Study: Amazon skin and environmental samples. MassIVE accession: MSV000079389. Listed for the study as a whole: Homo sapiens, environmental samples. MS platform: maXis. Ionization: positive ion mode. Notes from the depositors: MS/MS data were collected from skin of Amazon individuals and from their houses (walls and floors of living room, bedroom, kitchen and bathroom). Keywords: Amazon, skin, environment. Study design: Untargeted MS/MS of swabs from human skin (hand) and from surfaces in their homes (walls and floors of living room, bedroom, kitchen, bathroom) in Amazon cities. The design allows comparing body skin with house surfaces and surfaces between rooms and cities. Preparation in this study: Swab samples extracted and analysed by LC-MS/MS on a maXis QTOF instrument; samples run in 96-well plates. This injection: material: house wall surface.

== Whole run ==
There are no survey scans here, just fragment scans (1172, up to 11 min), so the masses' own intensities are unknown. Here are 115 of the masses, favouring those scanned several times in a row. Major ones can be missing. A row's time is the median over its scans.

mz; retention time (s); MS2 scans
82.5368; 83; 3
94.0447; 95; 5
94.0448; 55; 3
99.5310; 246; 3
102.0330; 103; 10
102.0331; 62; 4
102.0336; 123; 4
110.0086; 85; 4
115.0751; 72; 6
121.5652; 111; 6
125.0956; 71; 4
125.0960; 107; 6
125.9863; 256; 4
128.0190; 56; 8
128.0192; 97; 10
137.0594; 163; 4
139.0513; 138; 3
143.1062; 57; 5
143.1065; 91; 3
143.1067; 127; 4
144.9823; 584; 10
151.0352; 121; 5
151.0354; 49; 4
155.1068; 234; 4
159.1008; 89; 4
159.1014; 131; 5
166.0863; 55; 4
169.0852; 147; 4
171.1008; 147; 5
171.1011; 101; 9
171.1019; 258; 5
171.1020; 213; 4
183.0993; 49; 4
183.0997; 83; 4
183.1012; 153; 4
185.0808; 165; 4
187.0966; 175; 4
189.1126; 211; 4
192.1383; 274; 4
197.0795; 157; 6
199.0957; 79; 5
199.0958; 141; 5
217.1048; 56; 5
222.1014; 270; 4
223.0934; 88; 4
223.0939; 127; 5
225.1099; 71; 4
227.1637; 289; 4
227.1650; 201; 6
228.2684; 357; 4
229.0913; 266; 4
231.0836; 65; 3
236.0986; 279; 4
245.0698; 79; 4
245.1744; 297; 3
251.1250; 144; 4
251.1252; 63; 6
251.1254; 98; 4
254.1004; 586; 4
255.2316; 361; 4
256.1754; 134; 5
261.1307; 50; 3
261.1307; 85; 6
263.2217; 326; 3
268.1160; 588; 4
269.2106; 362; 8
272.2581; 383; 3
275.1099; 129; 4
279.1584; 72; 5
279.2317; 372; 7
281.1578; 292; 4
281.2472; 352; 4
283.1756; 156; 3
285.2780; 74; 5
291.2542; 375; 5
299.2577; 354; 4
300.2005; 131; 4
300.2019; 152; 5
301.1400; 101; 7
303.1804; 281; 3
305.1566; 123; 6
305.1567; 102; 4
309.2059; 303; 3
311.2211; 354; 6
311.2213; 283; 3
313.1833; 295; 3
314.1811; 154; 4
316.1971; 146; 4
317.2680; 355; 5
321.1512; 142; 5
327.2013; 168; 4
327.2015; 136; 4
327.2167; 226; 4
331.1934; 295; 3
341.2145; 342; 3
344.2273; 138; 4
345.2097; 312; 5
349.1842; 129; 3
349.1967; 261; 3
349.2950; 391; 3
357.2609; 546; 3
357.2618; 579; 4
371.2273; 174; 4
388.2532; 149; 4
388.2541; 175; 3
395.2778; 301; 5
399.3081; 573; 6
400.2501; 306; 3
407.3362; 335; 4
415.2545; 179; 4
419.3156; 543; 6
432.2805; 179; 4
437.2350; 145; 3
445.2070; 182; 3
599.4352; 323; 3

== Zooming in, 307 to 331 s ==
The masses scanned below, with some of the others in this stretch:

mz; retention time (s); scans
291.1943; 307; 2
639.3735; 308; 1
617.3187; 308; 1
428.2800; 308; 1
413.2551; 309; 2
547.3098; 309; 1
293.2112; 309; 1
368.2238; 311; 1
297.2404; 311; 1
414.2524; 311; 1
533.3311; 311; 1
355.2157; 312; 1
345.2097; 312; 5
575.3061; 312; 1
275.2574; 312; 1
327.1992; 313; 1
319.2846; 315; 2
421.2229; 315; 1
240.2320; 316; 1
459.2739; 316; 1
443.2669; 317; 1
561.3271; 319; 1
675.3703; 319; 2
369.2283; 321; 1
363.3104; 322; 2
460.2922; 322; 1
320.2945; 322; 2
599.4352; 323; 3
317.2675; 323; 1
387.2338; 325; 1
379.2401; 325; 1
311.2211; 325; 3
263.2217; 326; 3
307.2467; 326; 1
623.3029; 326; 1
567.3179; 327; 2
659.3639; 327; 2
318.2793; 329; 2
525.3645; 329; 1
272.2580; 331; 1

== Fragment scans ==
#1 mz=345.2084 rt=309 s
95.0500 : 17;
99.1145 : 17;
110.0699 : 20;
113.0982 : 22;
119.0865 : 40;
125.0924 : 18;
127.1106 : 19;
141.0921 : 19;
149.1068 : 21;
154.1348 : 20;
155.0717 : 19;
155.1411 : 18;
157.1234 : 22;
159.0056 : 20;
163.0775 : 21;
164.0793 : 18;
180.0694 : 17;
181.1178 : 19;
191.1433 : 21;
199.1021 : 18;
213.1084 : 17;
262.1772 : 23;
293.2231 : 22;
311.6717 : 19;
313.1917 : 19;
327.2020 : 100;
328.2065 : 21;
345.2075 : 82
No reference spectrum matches. Formula: undetermined. Fragments with one fitting formula: 149.1068 C9H13N2+, 119.0865 C9H11+, 95.0500 C6H7O+.

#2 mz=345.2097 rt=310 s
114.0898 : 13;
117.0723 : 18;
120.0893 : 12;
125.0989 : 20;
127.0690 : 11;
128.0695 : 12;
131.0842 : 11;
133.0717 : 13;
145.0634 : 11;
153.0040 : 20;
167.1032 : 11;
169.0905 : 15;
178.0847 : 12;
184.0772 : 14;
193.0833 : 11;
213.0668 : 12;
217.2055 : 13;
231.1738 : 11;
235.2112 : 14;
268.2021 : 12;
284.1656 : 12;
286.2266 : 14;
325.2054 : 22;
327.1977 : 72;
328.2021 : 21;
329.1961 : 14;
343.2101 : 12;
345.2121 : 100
Best ion formula, uncertain: C18H33O4S+. Another ion of the same compound would help confirm this.

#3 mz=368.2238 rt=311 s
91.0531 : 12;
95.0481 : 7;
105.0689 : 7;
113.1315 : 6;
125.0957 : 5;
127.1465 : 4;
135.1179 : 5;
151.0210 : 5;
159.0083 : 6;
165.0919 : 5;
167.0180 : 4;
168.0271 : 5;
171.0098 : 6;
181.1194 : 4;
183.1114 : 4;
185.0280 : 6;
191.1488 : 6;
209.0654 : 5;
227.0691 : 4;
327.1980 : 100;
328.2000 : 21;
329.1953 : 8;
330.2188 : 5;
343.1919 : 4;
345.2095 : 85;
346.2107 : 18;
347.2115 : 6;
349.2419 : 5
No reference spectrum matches. Formula: undetermined. Fragments with one fitting formula: 135.1179 C10H15+, 113.1315 C8H17+.

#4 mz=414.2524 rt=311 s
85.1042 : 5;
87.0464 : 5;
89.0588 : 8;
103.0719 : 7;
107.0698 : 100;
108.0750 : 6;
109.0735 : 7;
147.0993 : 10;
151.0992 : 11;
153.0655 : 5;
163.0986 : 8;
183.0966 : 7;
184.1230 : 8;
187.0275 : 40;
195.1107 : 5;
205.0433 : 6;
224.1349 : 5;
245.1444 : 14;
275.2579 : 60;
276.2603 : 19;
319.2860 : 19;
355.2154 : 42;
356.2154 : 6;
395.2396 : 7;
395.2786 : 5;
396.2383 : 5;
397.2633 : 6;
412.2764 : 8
Ion C18H40NO7S+, likely [M+NH4]+ of C18H36O7S; structure open. Confidence 0.81.
Structure candidates for C18H36O7S [M+NH4]+, most likely first: CCCCCCCCCCCCOCCOCCOS(=O)(=O)OC(C)=O (in silico), p=16% | something else, p=84%
Peaks: 89.0588 C4H9O2+ | 107.0698 C4H11O3+ | 151.0992 C9H13NO+• | 187.0275 C4H11O6S+ | 275.2579 C16H35O3+ | 319.2860 C18H39O4+ (loss of HNO3S) | 355.2154 C16H35O6S+ (loss of C2H5NO)

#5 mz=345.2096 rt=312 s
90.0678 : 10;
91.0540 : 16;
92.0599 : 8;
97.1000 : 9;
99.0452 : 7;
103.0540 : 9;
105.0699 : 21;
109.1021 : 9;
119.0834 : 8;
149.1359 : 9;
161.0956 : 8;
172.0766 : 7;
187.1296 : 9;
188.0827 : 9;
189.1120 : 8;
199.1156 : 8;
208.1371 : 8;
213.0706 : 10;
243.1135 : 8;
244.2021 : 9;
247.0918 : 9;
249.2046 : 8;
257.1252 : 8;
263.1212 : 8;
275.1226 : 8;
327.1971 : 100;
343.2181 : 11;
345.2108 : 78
Best ion formula, uncertain: C18H33O4S+. Another ion of the same compound would help confirm this. Confidence 0.86.
Peaks: 91.0540 C7H7+ | 103.0540 C8H7+ | 105.0699 C8H9+ | 109.1021 C8H13+ | 161.0956 C11H13O+ | 189.1120 C9H17O4+ | 199.1156 C11H19OS+ | 249.2046 C13H29O4+ (loss of C5H4S) | 327.1971 C18H31O3S+ (loss of H2O) | 345.2108 C18H33O4S+ precursor

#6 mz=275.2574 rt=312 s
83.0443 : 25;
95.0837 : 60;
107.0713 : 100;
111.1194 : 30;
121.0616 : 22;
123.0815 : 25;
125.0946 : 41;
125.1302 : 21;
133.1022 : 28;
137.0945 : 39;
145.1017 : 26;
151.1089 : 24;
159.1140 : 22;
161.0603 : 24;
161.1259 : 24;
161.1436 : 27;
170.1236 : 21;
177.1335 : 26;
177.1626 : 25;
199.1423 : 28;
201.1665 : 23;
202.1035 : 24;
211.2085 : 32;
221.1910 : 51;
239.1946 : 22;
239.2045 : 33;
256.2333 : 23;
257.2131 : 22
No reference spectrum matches. Formula: undetermined. Fragments with one fitting formula: 107.0713 C4H11O3+.

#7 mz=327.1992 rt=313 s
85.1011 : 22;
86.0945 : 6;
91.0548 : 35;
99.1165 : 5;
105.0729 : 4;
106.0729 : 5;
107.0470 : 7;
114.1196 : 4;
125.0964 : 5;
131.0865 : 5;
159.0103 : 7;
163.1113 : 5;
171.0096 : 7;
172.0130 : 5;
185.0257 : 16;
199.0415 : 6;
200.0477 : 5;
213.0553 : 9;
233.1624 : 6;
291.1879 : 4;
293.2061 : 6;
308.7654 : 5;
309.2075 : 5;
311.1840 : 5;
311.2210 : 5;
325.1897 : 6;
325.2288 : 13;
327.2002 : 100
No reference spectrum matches. Formula: undetermined. Fragments with one fitting formula: 125.0964 C8H13O+, 99.1165 C7H15+, 91.0548 C7H7+, 85.1011 C6H13+.

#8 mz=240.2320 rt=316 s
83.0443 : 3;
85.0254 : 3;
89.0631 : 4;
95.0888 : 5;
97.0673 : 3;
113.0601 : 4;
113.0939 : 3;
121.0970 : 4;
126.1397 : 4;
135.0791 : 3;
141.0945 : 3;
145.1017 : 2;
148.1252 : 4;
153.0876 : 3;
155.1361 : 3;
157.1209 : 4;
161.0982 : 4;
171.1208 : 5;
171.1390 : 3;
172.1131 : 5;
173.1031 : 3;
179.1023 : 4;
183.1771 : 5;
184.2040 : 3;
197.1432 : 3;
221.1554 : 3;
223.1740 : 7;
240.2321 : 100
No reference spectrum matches. Formula: undetermined.

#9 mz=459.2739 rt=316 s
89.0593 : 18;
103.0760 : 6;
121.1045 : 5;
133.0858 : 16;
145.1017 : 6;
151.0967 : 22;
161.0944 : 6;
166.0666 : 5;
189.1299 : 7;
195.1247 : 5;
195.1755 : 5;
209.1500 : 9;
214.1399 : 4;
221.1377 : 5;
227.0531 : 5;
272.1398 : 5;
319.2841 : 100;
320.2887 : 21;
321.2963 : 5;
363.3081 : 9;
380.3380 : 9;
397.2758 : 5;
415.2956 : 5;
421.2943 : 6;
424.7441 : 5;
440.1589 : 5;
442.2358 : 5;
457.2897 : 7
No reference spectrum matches. Formula: undetermined. Fragments with one fitting formula: 145.1017 C11H13+, 103.0760 C5H11O2+, 89.0593 C4H9O2+.

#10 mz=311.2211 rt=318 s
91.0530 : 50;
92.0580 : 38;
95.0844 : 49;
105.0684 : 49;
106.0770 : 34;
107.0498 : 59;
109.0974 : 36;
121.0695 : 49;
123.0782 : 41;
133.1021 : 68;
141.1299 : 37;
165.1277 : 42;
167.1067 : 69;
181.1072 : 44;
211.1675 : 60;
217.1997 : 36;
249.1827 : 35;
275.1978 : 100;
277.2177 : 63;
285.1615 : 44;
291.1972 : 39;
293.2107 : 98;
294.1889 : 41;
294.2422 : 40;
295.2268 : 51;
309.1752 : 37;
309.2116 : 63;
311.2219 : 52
The ion is C18H31O4+. This scan alone may not settle the call.

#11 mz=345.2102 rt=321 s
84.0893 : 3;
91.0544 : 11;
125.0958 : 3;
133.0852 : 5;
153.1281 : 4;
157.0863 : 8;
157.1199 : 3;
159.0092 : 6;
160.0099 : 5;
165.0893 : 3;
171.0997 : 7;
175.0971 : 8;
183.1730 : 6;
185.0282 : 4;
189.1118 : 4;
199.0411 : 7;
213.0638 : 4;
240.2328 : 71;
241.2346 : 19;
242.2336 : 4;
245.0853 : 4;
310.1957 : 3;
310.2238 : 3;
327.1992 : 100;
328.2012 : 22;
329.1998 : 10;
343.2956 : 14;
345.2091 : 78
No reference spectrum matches. Formula: undetermined. Neutral losses: H2O to 327.1992. Fragments with one fitting formula: 157.0863 C8H13O3+, 91.0544 C7H7+.

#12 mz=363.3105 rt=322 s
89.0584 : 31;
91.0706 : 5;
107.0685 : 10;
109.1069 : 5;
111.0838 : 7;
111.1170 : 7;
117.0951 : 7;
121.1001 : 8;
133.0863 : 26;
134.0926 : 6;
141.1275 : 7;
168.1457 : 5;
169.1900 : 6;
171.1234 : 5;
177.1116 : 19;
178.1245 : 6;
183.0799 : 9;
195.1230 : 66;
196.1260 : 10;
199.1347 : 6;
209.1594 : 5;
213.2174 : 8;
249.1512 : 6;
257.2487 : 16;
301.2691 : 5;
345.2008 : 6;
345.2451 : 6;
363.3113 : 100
[M+H]+ of C20H42O5; a weak lead is 3,6,9,12-Tetraoxatetracosan-1-ol, CCCCCCCCCCCCOCCOCCOCCOCCO or something close to it. Confidence 0.67. Likely class: Organooxygen compounds.
Structure candidates for C20H42O5 [M+H]+, most likely first: 3,6,9,12-Tetraoxatetracosan-1-ol, CCCCCCCCCCCCOCCOCCOCCOCCO, p=32% | 2-[2-[2-[2-(4-methylundecoxy)ethoxy]ethoxy]ethoxy]ethanol, CCCCCCCC(C)CCCOCCOCCOCCOCCO, p=4% | 2-[2-[2-[2-(2-methylundecoxy)ethoxy]ethoxy]ethoxy]ethanol, CCCCCCCCCC(C)COCCOCCOCCOCCO, p=4% | 2-[2-[2-[2-(3-methylundecoxy)ethoxy]ethoxy]ethoxy]ethanol, CCCCCCCCC(C)CCOCCOCCOCCOCCO, p=4% | something else, p=56%
Peaks: 111.1170 C8H15+ | 141.1275 C9H17O+ | 195.1230 C8H19O5+ | 257.2487 C16H33O2+ | 363.3113 C20H43O5+ precursor

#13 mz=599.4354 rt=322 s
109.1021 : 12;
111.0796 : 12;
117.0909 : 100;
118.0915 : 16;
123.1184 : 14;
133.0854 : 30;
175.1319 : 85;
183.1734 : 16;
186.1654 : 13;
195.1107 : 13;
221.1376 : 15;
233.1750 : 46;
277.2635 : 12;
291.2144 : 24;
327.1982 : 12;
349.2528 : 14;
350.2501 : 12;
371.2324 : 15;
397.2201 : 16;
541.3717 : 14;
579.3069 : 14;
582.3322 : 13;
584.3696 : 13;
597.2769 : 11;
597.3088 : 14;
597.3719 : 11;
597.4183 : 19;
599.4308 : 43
[M+H]+ of C30H62O11; best candidate, uncertain: PPG (10), CC(O)COC(C)COC(C)COC(C)COC(C)COC(C)COC(C)COC(C)COC(C)COC(C)CO.

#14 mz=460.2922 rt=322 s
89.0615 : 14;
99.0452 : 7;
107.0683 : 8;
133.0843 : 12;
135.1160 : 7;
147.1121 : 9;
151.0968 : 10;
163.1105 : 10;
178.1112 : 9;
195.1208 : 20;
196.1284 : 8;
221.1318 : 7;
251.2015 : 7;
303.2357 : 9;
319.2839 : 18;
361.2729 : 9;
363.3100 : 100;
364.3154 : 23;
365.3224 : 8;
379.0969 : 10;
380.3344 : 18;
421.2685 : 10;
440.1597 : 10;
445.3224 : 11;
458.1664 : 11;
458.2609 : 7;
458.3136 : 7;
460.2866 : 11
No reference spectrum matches. Formula: undetermined. Neutral losses: SO3 to 380.3344. Fragments with one fitting formula: 147.1121 C6H15N2O2+.

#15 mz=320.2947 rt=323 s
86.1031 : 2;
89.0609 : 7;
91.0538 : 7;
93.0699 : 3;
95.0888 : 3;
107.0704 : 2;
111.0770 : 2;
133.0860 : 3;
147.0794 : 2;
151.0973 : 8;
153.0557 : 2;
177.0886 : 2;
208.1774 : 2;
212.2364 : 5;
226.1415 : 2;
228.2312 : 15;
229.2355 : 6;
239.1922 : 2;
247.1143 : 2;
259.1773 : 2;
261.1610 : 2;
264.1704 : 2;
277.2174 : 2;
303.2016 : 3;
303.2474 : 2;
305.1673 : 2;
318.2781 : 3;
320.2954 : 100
Best ion formula, uncertain: C21H38NO+.

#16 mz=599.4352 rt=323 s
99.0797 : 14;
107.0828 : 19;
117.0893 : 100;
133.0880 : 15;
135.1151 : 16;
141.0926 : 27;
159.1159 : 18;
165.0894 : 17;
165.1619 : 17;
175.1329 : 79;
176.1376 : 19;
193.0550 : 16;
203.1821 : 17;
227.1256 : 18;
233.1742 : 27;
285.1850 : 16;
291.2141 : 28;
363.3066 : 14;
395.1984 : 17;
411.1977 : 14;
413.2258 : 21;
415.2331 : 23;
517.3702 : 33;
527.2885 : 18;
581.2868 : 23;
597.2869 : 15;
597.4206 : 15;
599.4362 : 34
The ion is C30H63O11+. This scan alone may not settle the call. Much of the strong signal is not assigned to this ion.

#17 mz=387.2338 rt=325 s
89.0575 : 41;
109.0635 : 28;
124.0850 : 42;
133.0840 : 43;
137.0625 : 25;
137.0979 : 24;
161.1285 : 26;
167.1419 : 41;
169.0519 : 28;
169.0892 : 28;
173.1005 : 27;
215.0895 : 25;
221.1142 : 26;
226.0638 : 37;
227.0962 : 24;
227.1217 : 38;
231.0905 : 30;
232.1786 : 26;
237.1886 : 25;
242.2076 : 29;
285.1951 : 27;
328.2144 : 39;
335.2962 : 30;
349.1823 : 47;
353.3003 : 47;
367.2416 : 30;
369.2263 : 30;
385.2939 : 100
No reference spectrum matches. Formula: undetermined.

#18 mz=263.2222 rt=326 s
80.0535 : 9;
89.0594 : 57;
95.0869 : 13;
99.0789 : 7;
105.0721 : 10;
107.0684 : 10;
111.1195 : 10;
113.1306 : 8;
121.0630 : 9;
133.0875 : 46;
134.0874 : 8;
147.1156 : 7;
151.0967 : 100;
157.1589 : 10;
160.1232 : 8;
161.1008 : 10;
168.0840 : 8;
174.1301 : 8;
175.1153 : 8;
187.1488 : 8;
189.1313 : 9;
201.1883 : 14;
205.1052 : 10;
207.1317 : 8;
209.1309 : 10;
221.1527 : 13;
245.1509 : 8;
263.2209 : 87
Ion C14H31O4+, likely [M+H]+ of C14H30O4; structure open. Confidence 0.86.
Structure candidates for C14H30O4 [M+H]+, most likely first: 2-[2-(2-octoxyethoxy)ethoxy]ethanol, CCCCCCCCOCCOCCOCCO, p=38% | 2-[2-[2-(2-ethylhexoxy)ethoxy]ethoxy]ethanol, CCCCC(CC)COCCOCCOCCO, p=5% | 2-[2-[2-(2-methylheptoxy)ethoxy]ethoxy]ethanol, CCCCCC(C)COCCOCCOCCO, p=4% | something else, p=53%
Peaks: 151.0967 C6H15O4+ | 157.1589 C10H21O+ | 263.2209 C14H31O4+ precursor

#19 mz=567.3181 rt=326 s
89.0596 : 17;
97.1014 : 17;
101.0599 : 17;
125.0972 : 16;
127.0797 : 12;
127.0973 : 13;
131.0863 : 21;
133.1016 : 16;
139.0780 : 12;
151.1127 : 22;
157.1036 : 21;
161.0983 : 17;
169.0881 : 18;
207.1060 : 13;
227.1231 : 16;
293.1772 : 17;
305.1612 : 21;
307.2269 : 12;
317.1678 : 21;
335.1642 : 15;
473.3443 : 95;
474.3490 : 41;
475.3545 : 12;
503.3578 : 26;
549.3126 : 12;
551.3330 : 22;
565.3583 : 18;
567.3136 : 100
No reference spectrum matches. Formula: undetermined. Fragments with one fitting formula: 151.1127 C10H15O+, 133.1016 C10H13+, 131.0863 C10H11+, 127.0973 C5H11N4+, 97.1014 C7H13+, 89.0596 C4H9O2+.

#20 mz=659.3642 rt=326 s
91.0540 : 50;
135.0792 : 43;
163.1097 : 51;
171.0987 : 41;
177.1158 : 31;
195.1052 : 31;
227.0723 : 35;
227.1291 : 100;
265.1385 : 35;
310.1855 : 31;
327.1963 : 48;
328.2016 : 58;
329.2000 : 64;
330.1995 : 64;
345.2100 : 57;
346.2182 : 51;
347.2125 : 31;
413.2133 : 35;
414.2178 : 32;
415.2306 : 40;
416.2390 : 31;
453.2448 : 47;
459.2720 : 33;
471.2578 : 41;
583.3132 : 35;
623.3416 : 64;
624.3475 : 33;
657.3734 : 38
Best ion formula, uncertain: C33H55O13+. This scan alone may not settle the call.

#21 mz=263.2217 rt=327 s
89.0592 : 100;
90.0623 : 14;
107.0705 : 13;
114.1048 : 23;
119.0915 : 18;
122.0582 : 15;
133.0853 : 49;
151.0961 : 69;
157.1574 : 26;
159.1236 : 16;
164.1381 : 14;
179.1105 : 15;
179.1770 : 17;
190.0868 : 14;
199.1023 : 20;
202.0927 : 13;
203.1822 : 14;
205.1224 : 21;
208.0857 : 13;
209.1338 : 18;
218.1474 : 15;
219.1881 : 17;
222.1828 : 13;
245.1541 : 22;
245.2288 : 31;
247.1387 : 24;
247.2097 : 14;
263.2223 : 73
Best ion formula, uncertain: C14H31O4+.

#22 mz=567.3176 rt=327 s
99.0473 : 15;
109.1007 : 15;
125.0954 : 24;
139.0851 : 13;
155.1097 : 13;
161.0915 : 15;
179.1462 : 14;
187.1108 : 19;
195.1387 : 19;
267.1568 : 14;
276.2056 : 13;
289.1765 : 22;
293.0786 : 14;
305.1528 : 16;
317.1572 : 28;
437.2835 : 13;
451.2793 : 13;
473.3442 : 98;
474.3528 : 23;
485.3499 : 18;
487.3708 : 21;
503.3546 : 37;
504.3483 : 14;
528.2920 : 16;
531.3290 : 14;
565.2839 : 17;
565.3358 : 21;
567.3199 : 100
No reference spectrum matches. Formula: undetermined. Fragments with one fitting formula: 161.0915 C6H13N2O3+, 109.1007 C8H13+.

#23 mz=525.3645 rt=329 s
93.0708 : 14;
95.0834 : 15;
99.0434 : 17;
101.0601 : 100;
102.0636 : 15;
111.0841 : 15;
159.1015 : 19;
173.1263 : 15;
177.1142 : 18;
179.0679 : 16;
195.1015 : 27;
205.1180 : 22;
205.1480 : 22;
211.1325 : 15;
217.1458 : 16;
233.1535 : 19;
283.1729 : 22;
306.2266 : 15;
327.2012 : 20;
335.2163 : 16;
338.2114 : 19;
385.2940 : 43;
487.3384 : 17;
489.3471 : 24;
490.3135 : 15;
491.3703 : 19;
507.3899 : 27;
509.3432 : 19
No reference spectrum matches. Formula: undetermined. Fragments with one fitting formula: 101.0601 C5H9O2+, 93.0708 C7H9+.

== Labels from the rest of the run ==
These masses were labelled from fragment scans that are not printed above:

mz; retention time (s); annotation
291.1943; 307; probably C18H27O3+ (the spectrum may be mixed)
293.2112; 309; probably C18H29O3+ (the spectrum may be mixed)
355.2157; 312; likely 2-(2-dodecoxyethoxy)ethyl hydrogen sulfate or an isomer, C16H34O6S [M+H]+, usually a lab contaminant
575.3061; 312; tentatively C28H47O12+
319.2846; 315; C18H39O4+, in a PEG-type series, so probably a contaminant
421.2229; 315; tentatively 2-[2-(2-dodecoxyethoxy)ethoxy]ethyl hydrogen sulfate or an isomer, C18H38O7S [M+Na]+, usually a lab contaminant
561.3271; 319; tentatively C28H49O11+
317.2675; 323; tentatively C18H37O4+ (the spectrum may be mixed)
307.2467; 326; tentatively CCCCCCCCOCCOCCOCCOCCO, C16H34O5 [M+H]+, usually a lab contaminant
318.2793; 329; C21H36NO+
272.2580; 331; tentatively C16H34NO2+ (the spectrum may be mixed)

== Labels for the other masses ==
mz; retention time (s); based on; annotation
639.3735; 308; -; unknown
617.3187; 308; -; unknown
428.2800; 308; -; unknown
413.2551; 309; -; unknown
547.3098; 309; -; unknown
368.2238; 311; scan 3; unknown
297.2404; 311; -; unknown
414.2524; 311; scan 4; probably C18H36O7S [M+NH4]+
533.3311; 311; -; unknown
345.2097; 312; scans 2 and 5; tentatively C18H33O4S+
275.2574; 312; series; likely a PEG-type polymer or detergent, one of a series 44.026 Da apart in neutral mass
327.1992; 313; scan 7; unknown
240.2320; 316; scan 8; unknown
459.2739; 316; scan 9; unknown
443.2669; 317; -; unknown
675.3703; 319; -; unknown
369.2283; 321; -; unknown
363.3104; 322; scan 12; tentatively 3,6,9,12-Tetraoxatetracosan-1-ol or an isomer, C20H42O5 [M+H]+, usually a lab contaminant
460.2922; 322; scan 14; unknown
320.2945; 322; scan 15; tentatively C21H38NO+
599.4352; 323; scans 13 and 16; tentatively PPG (10), C30H62O11 [M+H]+, usually a lab contaminant
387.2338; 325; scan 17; unknown
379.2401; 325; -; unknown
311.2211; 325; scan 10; probably C18H31O4+
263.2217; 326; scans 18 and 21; probably C14H30O4 [M+H]+
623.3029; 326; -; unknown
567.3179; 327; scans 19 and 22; unknown
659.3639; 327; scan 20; tentatively C33H55O13+
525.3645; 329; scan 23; unknown